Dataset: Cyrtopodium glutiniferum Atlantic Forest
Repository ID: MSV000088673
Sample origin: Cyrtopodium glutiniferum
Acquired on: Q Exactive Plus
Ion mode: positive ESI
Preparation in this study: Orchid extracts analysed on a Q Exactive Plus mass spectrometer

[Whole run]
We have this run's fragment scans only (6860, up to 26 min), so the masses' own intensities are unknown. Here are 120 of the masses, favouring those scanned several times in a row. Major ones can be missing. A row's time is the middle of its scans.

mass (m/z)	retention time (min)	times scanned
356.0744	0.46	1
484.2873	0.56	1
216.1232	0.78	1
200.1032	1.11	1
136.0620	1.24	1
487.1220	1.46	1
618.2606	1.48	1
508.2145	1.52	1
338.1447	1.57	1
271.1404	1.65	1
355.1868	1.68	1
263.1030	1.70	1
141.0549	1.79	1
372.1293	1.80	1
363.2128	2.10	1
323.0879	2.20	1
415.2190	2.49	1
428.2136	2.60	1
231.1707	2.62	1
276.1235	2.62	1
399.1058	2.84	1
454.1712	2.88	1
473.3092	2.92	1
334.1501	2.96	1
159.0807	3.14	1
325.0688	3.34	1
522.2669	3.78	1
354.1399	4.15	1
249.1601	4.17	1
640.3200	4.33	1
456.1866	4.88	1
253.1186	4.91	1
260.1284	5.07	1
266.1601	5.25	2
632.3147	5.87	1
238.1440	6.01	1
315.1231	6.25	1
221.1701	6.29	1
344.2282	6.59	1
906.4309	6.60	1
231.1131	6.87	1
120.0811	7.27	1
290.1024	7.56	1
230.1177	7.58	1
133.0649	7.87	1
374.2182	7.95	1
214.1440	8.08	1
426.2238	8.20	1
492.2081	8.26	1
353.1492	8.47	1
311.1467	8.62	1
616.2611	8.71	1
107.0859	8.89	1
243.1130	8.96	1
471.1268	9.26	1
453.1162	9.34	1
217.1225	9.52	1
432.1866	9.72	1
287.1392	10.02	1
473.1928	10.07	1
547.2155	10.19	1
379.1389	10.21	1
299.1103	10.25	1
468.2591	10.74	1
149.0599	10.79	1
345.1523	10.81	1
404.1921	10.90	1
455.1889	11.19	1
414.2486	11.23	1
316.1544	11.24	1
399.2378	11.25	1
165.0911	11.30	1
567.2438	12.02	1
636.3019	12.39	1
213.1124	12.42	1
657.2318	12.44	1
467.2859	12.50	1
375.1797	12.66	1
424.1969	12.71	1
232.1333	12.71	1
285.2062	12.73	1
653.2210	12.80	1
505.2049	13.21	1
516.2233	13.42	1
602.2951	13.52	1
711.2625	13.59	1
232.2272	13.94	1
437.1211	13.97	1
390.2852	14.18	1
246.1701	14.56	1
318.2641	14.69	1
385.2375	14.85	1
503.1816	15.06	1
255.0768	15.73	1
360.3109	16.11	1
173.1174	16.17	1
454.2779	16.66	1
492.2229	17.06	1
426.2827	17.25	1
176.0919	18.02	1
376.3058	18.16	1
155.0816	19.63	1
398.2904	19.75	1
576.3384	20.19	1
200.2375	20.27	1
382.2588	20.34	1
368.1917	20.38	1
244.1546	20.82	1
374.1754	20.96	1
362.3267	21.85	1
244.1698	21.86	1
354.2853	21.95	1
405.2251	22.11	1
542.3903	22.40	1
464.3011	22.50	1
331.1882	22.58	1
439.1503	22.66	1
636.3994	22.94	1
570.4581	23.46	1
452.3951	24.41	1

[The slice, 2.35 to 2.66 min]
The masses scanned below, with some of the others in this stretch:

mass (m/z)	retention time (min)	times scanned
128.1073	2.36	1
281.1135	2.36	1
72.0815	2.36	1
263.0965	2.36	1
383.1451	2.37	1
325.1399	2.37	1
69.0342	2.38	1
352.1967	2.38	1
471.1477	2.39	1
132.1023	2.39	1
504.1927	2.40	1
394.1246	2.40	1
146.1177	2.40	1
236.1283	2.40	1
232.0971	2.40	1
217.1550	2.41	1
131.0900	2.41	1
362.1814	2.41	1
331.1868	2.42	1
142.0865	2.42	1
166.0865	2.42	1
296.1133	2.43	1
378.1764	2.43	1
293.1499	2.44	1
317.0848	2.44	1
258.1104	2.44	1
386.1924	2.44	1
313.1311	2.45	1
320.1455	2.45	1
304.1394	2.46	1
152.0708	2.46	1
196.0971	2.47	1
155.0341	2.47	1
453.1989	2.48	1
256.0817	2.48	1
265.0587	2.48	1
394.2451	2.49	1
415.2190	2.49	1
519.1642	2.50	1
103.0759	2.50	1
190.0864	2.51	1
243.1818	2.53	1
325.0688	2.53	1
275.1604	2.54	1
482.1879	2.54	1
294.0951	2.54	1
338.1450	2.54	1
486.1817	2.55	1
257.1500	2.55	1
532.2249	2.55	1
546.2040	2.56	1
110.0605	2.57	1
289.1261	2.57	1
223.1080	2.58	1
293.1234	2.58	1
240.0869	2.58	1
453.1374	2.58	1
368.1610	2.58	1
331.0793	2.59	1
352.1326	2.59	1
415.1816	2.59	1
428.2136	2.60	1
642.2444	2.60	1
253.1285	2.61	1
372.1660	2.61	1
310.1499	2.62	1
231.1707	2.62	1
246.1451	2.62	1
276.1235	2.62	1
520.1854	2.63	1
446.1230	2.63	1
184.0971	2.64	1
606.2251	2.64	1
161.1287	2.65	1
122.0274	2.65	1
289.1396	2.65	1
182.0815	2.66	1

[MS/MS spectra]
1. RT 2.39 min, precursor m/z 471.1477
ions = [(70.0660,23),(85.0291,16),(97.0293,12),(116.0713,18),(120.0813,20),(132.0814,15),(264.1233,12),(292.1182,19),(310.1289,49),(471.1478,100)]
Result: By mass alone: 132.0814 C9H10N+, 120.0813 C8H10N+, 116.0713 C5H10NO2+, 97.0293 C5H5O2+, 85.0291 C4H5O2+.

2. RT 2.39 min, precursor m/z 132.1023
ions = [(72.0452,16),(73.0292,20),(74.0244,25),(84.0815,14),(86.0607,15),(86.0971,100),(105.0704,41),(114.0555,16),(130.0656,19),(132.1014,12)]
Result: Likely formula C6H13NO2 ([M+H]+, ion C6H14NO2+). Confidence 0.97.
Peak formulas, by exact mass:
- 72.0452 = C3H6NO+ loss of C3H8O
- 73.0292 = C3H5O2+ loss of C3H9N
- 74.0244 = C2H4NO2+ loss of C4H10
- 84.0815 = C5H10N+ loss of CH4O2
- 86.0607 = C4H8NO+ loss of C2H6O
- 86.0971 = C5H12N+ loss of CH2O2
- 132.1014 = precursor

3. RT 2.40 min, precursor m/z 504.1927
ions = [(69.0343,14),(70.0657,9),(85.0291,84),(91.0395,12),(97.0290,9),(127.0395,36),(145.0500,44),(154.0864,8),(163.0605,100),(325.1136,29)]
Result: Best ion formula, uncertain: C18H34NO15+. Confidence 0.79.
Peak formulas, by exact mass:
- 69.0343 = C4H5O+
- 85.0291 = C4H5O2+
- 91.0395 = C3H7O3+
- 97.0290 = C5H5O2+
- 127.0395 = C6H7O3+
- 145.0500 = C6H9O4+
- 154.0864 = C8H12NO2+
- 163.0605 = C6H11O5+
- 325.1136 = C12H21O10+

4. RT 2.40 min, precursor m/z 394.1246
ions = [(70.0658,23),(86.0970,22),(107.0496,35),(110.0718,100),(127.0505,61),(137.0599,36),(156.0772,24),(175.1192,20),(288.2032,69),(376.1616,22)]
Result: By mass alone: 156.0772 C6H10N3O2+, 127.0505 C5H7N2O2+, 110.0718 C5H8N3+, 107.0496 C7H7O+, 86.0970 C5H12N+, 70.0658 C4H8N+.

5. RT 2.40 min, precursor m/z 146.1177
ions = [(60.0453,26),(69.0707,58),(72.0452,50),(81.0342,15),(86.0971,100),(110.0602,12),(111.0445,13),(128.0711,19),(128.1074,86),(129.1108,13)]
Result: The ion is C7H16NO2+. Confidence 1.00.
Peak formulas, by exact mass:
- 60.0453 = C2H6NO+ loss of C5H10O
- 69.0707 = C5H9+ loss of C2H7NO2
- 72.0452 = C3H6NO+ loss of C4H10O
- 86.0971 = C5H12N+ loss of C2H4O2
- 128.1074 = C7H14NO+ loss of H2O

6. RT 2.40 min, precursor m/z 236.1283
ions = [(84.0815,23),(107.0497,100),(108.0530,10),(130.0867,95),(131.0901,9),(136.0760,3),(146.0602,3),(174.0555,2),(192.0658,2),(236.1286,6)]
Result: Likely formula C13H17NO3 ([M+H]+, ion C13H18NO3+). Confidence 0.98.
Peak formulas, by exact mass:
- 84.0815 = C5H10N+
- 107.0497 = C7H7O+
- 130.0867 = C6H12NO2+
- 236.1286 = precursor

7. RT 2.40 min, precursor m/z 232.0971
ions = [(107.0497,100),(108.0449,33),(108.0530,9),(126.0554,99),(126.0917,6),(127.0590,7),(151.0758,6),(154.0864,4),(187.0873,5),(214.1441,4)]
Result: Likely formula C13H13NO3 ([M+H]+, ion C13H14NO3+). Confidence 0.82.
Peak formulas, by exact mass:
- 107.0497 = C7H7O+
- 108.0449 = C6H6NO+
- 126.0554 = C6H8NO2+
- 151.0758 = C9H11O2+ loss of C4H3NO

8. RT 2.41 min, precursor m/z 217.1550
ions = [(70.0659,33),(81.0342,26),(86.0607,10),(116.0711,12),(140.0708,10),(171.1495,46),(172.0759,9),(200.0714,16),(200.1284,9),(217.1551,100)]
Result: The ion is C10H21N2O3+. Confidence 0.96. Class: Carboxylic acids and derivatives.
Peak formulas, by exact mass:
- 70.0659 = C4H8N+
- 81.0342 = C5H5O+
- 86.0607 = C4H8NO+
- 116.0711 = C5H10NO2+
- 140.0708 = C7H10NO2+
- 171.1495 = C9H19N2O+ loss of CH2O2
- 200.1284 = C10H18NO3+ loss of NH3
- 217.1551 = precursor

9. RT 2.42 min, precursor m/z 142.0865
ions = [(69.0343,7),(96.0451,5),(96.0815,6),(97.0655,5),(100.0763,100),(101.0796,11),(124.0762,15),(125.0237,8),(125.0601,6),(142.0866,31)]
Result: The ion is C7H12NO2+. Confidence 1.00.
Peak formulas, by exact mass:
- 69.0343 = C4H5O+ loss of C3H7NO
- 96.0451 = C5H6NO+ loss of C2H6O
- 96.0815 = C6H10N+ loss of CH2O2
- 97.0655 = C6H9O+ loss of CH3NO
- 100.0763 = C5H10NO+ loss of C2H2O
- 124.0762 = C7H10NO+ loss of H2O
- 125.0601 = C7H9O2+ loss of NH3
- 142.0866 = precursor

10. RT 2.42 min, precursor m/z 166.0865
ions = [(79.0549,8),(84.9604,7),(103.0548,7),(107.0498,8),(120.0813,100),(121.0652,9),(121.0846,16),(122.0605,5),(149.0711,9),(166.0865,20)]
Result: The ion is C9H12NO2+. Confidence 1.00.
Peak formulas, by exact mass:
- 79.0549 = C6H7+ loss of C3H5NO2
- 103.0548 = C8H7+ loss of CH5NO2
- 107.0498 = C7H7O+ loss of C2H5NO
- 120.0813 = C8H10N+ loss of CH2O2
- 121.0652 = C8H9O+ loss of CH3NO
- 122.0605 = C7H8NO+ loss of C2H4O
- 166.0865 = precursor

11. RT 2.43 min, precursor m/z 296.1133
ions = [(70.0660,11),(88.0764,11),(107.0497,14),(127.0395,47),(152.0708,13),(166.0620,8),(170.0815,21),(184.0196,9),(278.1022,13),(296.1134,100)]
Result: The ion is C14H18NO6+. Confidence 1.00.
Peak formulas, by exact mass:
- 70.0660 = C4H8N+
- 88.0764 = C4H10NO+
- 107.0497 = C7H7O+
- 127.0395 = C6H7O3+
- 152.0708 = C8H10NO2+
- 170.0815 = C8H12NO3+
- 296.1134 = precursor

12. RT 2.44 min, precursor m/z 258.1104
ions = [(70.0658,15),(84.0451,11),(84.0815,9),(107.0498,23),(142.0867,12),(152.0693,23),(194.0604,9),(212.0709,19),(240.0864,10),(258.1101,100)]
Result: Elutes with scan 6, and together they fit one molecule, C13H17NO3, as [M+H]+ there and [M+Na]+ here. Tentatively O=C(O)C1(NCc2ccccc2O)CCCC1 or a related isomer (C13H17NO3, [M+Na]+). Confidence 0.51.
Peak formulas, by exact mass:
- 70.0658 = C4H8N+
- 84.0451 = C4H6NO+
- 84.0815 = C5H10N+
- 107.0498 = C7H7O+
- 142.0867 = C7H12NO2+
- 152.0693 = C6H11NNaO2+
- 258.1101 = precursor

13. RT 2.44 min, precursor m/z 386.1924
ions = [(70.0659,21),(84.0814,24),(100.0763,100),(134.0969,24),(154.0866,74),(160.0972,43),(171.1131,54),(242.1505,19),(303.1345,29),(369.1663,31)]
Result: Best ion formula, uncertain: C17H28N3O7+. Confidence 0.79.
Peak formulas, by exact mass:
- 70.0659 = C4H8N+
- 84.0814 = C5H10N+
- 100.0763 = C5H10NO+
- 134.0969 = C9H12N+
- 154.0866 = C8H12NO2+
- 160.0972 = C7H14NO3+
- 171.1131 = C8H15N2O2+
- 242.1505 = C11H20N3O3+
- 303.1345 = C16H19N2O4+
- 369.1663 = C17H25N2O7+ loss of NH3

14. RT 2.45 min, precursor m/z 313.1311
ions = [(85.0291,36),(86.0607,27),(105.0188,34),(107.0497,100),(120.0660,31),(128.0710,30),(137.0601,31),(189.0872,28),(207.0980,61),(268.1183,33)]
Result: By mass alone: 128.0710 C6H10NO2+, 120.0660 C4H10NO3+, 107.0497 C7H7O+, 105.0188 C3H5O4+, 86.0607 C4H8NO+, 85.0291 C4H5O2+.

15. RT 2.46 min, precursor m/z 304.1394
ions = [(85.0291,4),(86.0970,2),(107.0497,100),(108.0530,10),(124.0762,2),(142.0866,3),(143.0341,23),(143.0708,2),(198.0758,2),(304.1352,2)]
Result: Likely formula C13H18O7 ([M+NH4]+, ion C13H22NO7+). Confidence 0.96. Class: Organooxygen compounds.
Peak formulas, by exact mass:
- 107.0497 = C7H7O+
- 143.0341 = C6H7O4+
Candidates for C13H18O7 [M+NH4]+, with the chance of each:
- Salicin, OCc1ccccc1OC1OC(CO)C(O)C(O)C1O (0.25)
- 2-hydroxybenzyl beta-d-glucopyranoside, OCC1OC(OCc2ccccc2O)C(O)C(O)C1O (0.03)
- OCc1ccccc1OC1C(CO)OC(O)C(O)C1O (0.03)
- none of these (0.69)

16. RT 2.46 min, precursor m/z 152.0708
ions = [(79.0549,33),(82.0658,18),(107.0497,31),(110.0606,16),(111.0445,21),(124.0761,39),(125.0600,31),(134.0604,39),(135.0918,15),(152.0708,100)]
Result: The ion is C8H10NO2+. Possibly formed in the source. Confidence 0.98.
Peak formulas, by exact mass:
- 79.0549 = C6H7+ loss of C2H3NO2
- 82.0658 = C5H8N+ loss of C3H2O2
- 107.0497 = C7H7O+ loss of CH3NO
- 110.0606 = C6H8NO+ loss of C2H2O
- 111.0445 = C6H7O2+ loss of C2H3N
- 124.0761 = C7H10NO+ loss of CO
- 125.0600 = C7H9O2+ loss of HCN
- 134.0604 = C8H8NO+ loss of H2O
- 152.0708 = precursor

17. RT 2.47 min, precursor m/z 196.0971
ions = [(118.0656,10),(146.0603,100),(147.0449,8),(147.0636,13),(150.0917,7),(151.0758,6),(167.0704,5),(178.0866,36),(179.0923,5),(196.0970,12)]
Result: Likely formula C10H13NO3 ([M+H]+, ion C10H14NO3+). Confidence 0.98.
Peak formulas, by exact mass:
- 118.0656 = C8H8N+ loss of C2H6O3
- 146.0603 = C9H8NO+
- 147.0449 = C9H7O2+
- 150.0917 = C9H12NO+ loss of CH2O2
- 151.0758 = C9H11O2+ loss of CH3NO
- 167.0704 = C9H11O3+ loss of CH3N
- 178.0866 = C10H12NO2+ loss of H2O
- 196.0970 = precursor

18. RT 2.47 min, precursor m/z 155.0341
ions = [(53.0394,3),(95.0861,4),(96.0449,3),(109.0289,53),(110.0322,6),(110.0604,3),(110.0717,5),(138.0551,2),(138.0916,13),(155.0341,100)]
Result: Likely formula C7H6O4 ([M+H]+, ion C7H7O4+). Confidence 0.95.
Peak formulas, by exact mass:
- 53.0394 = C4H5+
- 109.0289 = C6H5O2+ loss of CH2O2
- 155.0341 = precursor

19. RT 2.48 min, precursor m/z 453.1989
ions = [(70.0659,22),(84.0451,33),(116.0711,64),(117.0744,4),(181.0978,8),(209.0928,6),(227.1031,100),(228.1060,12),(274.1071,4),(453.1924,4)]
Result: The ion is C20H29N4O8+. Confidence 0.93.
Peak formulas, by exact mass:
- 70.0659 = C4H8N+
- 84.0451 = C4H6NO+
- 116.0711 = C5H10NO2+
- 181.0978 = C9H13N2O2+
- 209.0928 = C10H13N2O3+
- 227.1031 = C10H15N2O4+

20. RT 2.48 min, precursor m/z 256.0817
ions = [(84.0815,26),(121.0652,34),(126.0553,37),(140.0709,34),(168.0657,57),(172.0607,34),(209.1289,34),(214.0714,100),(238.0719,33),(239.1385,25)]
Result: Likely formula C11H13NO6 ([M+H]+, ion C11H14NO6+). Confidence 0.91.
Peak formulas, by exact mass:
- 84.0815 = C5H10N+
- 121.0652 = C8H9O+
- 126.0553 = C6H8NO2+
- 140.0709 = C7H10NO2+
- 168.0657 = C8H10NO3+ loss of C3H4O3
- 172.0607 = C7H10NO4+ loss of C4H4O2
- 214.0714 = C9H12NO5+ loss of C2H2O
- 238.0719 = C11H12NO5+ loss of H2O

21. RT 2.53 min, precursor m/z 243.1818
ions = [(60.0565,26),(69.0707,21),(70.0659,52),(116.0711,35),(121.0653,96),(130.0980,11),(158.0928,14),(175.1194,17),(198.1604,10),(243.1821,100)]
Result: Likely formula C11H22N4O2 ([M+H]+, ion C11H23N4O2+). Confidence 0.94. Class: Carboxylic acids and derivatives.
Peak formulas, by exact mass:
- 69.0707 = C5H9+
- 70.0659 = C4H8N+
- 116.0711 = C5H10NO2+
- 121.0653 = C8H9O+
- 130.0980 = C5H12N3O+
- 158.0928 = C6H12N3O2+ loss of C5H11N
- 175.1194 = C6H15N4O2+ loss of C5H8
- 198.1604 = C10H20N3O+ loss of CH3NO
- 243.1821 = precursor
Candidates for C11H22N4O2 [M+H]+, with the chance of each:
- CC(C)=CCN=C(N)NCCCC(N)C(=O)O (0.50)
- CC(C)=CCN(CCCC(N)C(=O)O)C(=N)N (in silico) (0.03)
- none of these (0.47)

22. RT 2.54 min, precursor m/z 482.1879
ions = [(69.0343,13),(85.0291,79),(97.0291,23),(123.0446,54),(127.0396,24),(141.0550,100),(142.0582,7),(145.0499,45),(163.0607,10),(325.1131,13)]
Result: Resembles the [M+NH4]+ spectrum of Orcinol gentiobioside (Cc1cc(O)cc(OC2OC(COC3OC(CO)C(O)C(O)C3O)C(O)C(O)C2O)c1, m/z 466.1919); the precursor differs by +O. (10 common, 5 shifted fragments) Ion C19H32NO13+, neutral C19H28O13. Reads as an extra oxygen (hydroxylated or oxidized form). Treat the relationship as a lead only.
Peak formulas, by exact mass:
- 69.0343 = C4H5O+
- 85.0291 = C4H5O2+
- 97.0291 = C5H5O2+
- 123.0446 = C7H7O2+
- 127.0396 = C6H7O3+
- 141.0550 = C7H9O3+
- 145.0499 = C6H9O4+
- 163.0607 = C6H11O5+

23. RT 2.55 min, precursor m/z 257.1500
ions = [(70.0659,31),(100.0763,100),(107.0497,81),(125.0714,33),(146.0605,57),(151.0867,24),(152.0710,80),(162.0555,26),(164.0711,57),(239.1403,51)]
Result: The ion is C12H21N2O4+. Confidence 0.95.
Peak formulas, by exact mass:
- 70.0659 = C4H8N+
- 100.0763 = C5H10NO+
- 107.0497 = C7H7O+
- 125.0714 = C6H9N2O+
- 146.0605 = C9H8NO+
- 151.0867 = C8H11N2O+
- 152.0710 = C8H10NO2+
- 162.0555 = C9H8NO2+
- 164.0711 = C9H10NO2+
- 239.1403 = C12H19N2O3+ loss of H2O

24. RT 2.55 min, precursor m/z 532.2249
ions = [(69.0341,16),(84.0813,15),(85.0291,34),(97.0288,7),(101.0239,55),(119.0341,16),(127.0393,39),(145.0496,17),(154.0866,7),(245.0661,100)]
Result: Likely formula C20H34O15 ([M+NH4]+, ion C20H38NO15+). Confidence 0.97.
Peak formulas, by exact mass:
- 69.0341 = C4H5O+
- 85.0291 = C4H5O2+
- 97.0288 = C5H5O2+
- 101.0239 = C4H5O3+
- 119.0341 = C4H7O4+
- 127.0393 = C6H7O3+
- 145.0496 = C6H9O4+
- 154.0866 = C8H12NO2+
- 245.0661 = C10H13O7+

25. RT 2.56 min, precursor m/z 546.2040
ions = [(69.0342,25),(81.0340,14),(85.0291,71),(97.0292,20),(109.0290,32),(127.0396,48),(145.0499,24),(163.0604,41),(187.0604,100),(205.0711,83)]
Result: Likely formula C20H32O16 ([M+NH4]+, ion C20H36NO16+). Confidence 0.93.
Peak formulas, by exact mass:
- 69.0342 = C4H5O+
- 81.0340 = C5H5O+
- 85.0291 = C4H5O2+
- 97.0292 = C5H5O2+
- 109.0290 = C6H5O2+
- 127.0396 = C6H7O3+
- 145.0499 = C6H9O4+
- 163.0604 = C6H11O5+
- 187.0604 = C8H11O5+
- 205.0711 = C8H13O6+

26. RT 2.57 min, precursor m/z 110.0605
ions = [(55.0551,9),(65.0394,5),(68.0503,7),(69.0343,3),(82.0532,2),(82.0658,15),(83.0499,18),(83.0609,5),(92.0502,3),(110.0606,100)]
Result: The ion is C6H8NO+. Confidence 0.95.
Peak formulas, by exact mass:
- 55.0551 = C4H7+ loss of C2HNO
- 65.0394 = C5H5+ loss of CH3NO
- 68.0503 = C4H6N+ loss of C2H2O
- 69.0343 = C4H5O+ loss of C2H3N
- 82.0658 = C5H8N+ loss of CO
- 83.0499 = C5H7O+ loss of HCN
- 92.0502 = C6H6N+ loss of H2O
- 110.0606 = precursor

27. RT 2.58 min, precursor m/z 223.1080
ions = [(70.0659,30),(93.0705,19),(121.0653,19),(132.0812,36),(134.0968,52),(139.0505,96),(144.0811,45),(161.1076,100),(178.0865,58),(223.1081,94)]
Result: The ion is C11H15N2O3+. Confidence 0.98.
Peak formulas, by exact mass:
- 70.0659 = C4H8N+
- 93.0705 = C7H9+
- 121.0653 = C8H9O+
- 132.0812 = C9H10N+ loss of C2H5NO3
- 134.0968 = C9H12N+ loss of C2H3NO3
- 139.0505 = C6H7N2O2+ loss of C5H8O
- 144.0811 = C10H10N+ loss of CH5NO3
- 161.1076 = C10H13N2+ loss of CH2O3
- 178.0865 = C10H12NO2+ loss of CH3NO
- 223.1081 = precursor

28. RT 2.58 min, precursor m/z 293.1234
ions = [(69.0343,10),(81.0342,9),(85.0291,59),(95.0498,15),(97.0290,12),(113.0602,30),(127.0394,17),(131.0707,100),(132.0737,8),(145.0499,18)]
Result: The ion is C12H21O8+. Confidence 1.00.
Peak formulas, by exact mass:
- 69.0343 = C4H5O+
- 81.0342 = C5H5O+
- 85.0291 = C4H5O2+
- 95.0498 = C6H7O+
- 97.0290 = C5H5O2+
- 113.0602 = C6H9O2+
- 127.0394 = C6H7O3+
- 131.0707 = C6H11O3+
- 145.0499 = C6H9O4+

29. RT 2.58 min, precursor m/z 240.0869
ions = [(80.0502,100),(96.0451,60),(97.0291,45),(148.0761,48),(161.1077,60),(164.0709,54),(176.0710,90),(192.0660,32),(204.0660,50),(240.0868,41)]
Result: The ion is C11H14NO5+. Confidence 1.00.
Peak formulas, by exact mass:
- 80.0502 = C5H6N+
- 96.0451 = C5H6NO+
- 97.0291 = C5H5O2+
- 148.0761 = C9H10NO+ loss of C2H4O4
- 164.0709 = C9H10NO2+ loss of C2H4O3
- 176.0710 = C10H10NO2+ loss of CH2O2 + H2O
- 192.0660 = C10H10NO3+ loss of CH4O2
- 204.0660 = C11H10NO3+ loss of 2 H2O
- 240.0868 = precursor

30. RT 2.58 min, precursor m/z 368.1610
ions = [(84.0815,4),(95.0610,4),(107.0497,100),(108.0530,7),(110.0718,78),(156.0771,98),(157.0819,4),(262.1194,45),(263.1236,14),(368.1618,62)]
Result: Ion C20H22N3O4+; neutral C20H21N3O4, RDBE 12; structure open.
Peak formulas, by exact mass:
- 84.0815 = C5H10N+
- 95.0610 = C5H7N2+
- 107.0497 = C7H7O+
- 110.0718 = C5H8N3+
- 156.0771 = C6H10N3O2+
- 262.1194 = C13H16N3O3+
- 368.1618 = precursor

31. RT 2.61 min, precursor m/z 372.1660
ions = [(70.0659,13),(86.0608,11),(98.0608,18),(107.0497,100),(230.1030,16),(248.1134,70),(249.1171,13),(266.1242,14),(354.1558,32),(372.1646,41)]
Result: The ion is C17H26NO8+. Confidence 0.99.
Peak formulas, by exact mass:
- 70.0659 = C4H8N+
- 86.0608 = C4H8NO+
- 98.0608 = C5H8NO+
- 107.0497 = C7H7O+
- 230.1030 = C10H16NO5+
- 248.1134 = C10H18NO6+
- 266.1242 = C10H20NO7+
- 354.1558 = C17H24NO7+ loss of H2O
- 372.1646 = precursor

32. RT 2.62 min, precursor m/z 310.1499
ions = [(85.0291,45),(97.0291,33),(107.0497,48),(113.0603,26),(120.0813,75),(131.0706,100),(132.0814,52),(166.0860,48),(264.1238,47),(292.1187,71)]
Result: The ion is C12H24NO8+. Confidence 1.00.
Peak formulas, by exact mass:
- 85.0291 = C4H5O2+
- 97.0291 = C5H5O2+
- 107.0497 = C7H7O+
- 113.0603 = C6H9O2+
- 131.0706 = C6H11O3+
- 166.0860 = C9H12NO2+

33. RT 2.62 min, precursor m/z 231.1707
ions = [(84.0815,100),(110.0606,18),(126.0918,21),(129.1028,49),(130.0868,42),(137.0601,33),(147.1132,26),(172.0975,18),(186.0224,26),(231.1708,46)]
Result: Likely formula C11H22N2O3 ([M+H]+, ion C11H23N2O3+). Confidence 0.94. Class: Carboxylic acids and derivatives.
Peak formulas, by exact mass:
- 84.0815 = C5H10N+
- 110.0606 = C6H8NO+
- 126.0918 = C7H12NO+
- 129.1028 = C6H13N2O+
- 130.0868 = C6H12NO2+
- 147.1132 = C6H15N2O2+ loss of C5H8O
- 172.0975 = C8H14NO3+ loss of C3H9N
- 231.1708 = precursor
Candidates for C11H22N2O3 [M+H]+, with the chance of each:
- 6-amino-2-(3-methylbutanoylamino)hexanoic acid, CC(C)CC(=O)NC(CCCCN)C(=O)O (0.26)
- Lys-C5:0, CCCCC(=O)NC(CCCCN)C(=O)O (in silico) (0.05)
- none of these (0.69)

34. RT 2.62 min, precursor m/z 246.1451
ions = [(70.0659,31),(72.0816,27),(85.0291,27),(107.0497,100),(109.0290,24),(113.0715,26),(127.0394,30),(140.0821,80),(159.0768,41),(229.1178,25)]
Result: Likely formula C10H19N3O4 ([M+H]+, ion C10H20N3O4+). Confidence 0.77. Class: Carboxylic acids and derivatives.
Peak formulas, by exact mass:
- 70.0659 = C4H8N+
- 72.0816 = C4H10N+
- 85.0291 = C4H5O2+
- 107.0497 = C7H7O+
- 109.0290 = C6H5O2+
- 113.0715 = C5H9N2O+
- 127.0394 = C6H7O3+
- 140.0821 = C6H10N3O+
- 159.0768 = C6H11N2O3+ loss of C4H9NO

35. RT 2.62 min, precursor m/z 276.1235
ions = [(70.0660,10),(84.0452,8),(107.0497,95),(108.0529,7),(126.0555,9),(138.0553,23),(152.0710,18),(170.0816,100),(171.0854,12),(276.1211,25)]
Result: The ion is C15H18NO4+. Confidence 0.91.
Peak formulas, by exact mass:
- 70.0660 = C4H8N+
- 84.0452 = C4H6NO+
- 107.0497 = C7H7O+
- 126.0555 = C6H8NO2+
- 138.0553 = C7H8NO2+
- 152.0710 = C8H10NO2+
- 170.0816 = C8H12NO3+
- 276.1211 = precursor

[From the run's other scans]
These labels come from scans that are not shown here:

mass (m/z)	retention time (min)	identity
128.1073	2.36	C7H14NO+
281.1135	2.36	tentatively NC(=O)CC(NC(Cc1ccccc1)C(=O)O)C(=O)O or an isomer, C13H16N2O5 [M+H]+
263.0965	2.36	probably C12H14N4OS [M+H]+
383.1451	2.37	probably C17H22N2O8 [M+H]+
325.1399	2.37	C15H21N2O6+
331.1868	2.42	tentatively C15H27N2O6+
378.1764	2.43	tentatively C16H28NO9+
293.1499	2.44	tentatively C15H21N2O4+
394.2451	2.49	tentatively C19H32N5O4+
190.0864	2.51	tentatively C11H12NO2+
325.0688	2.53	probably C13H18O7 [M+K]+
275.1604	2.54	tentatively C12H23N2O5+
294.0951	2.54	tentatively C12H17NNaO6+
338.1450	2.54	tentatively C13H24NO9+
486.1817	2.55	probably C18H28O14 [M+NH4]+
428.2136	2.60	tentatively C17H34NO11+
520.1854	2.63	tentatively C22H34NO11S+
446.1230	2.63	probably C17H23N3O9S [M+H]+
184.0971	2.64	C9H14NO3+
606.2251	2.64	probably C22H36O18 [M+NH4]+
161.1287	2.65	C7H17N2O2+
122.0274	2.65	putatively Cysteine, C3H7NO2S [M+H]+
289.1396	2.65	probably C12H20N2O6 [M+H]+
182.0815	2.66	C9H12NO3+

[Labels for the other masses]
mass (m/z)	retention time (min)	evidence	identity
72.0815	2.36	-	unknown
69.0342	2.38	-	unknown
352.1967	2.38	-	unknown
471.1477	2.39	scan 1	unknown
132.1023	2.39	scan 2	probably C6H13NO2 [M+H]+
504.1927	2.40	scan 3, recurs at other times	tentatively C18H34NO15+ (perhaps background, or a peak's tail)
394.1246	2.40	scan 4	unknown
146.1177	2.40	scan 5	C7H16NO2+
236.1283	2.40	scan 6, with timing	probably [M+H]+ of the molecule that gives 258.1104 (tentatively O=C(O)C1(NCc2ccccc2O)CCCC1 or an isomer)
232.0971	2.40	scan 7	probably C13H13NO3 [M+H]+
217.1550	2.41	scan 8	C10H21N2O3+
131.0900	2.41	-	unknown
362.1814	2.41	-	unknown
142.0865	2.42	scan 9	C7H12NO2+
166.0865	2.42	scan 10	C9H12NO2+
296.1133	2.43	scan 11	C14H18NO6+
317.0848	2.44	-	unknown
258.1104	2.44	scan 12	tentatively O=C(O)C1(NCc2ccccc2O)CCCC1 or an isomer, C13H17NO3 [M+Na]+
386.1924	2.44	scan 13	tentatively C17H28N3O7+
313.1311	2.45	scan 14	unknown
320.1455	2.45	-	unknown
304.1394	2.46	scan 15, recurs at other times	probably C13H18O7 [M+NH4]+ (perhaps background, or a peak's tail)
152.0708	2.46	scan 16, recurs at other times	C8H10NO2+ (perhaps background, or a peak's tail)
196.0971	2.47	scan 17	probably C10H13NO3 [M+H]+
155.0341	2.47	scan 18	probably C7H6O4 [M+H]+
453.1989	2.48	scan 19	C20H29N4O8+
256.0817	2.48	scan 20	probably C11H13NO6 [M+H]+
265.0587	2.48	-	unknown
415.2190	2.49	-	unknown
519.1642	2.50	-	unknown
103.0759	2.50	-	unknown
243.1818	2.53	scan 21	probably C11H22N4O2 [M+H]+
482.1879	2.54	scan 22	probably C19H28O13 [M+NH4]+
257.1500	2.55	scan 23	C12H21N2O4+
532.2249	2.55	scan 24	probably C20H34O15 [M+NH4]+
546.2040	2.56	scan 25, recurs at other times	probably C20H32O16 [M+NH4]+ (perhaps background, or a peak's tail)
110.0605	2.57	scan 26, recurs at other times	C6H8NO+ (perhaps background, or a peak's tail)
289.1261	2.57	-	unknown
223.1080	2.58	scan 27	C11H15N2O3+
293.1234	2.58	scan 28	C12H21O8+
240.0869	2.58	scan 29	C11H14NO5+
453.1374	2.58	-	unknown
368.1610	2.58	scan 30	C20H22N3O4+
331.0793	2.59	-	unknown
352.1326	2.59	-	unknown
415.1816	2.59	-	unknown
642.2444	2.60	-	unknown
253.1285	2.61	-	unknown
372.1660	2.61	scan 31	C17H26NO8+
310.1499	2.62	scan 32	C12H24NO8+
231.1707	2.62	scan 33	probably C11H22N2O3 [M+H]+
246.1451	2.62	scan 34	probably C10H19N3O4 [M+H]+
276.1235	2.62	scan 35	C15H18NO4+

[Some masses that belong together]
- At 2.44 min, 2 masses probably come from one molecule, tentatively O=C(O)C1(NCc2ccccc2O)CCCC1 or an isomer (C13H17NO3): 258.1104 [M+Na]+ and 236.1283 [M+H]+.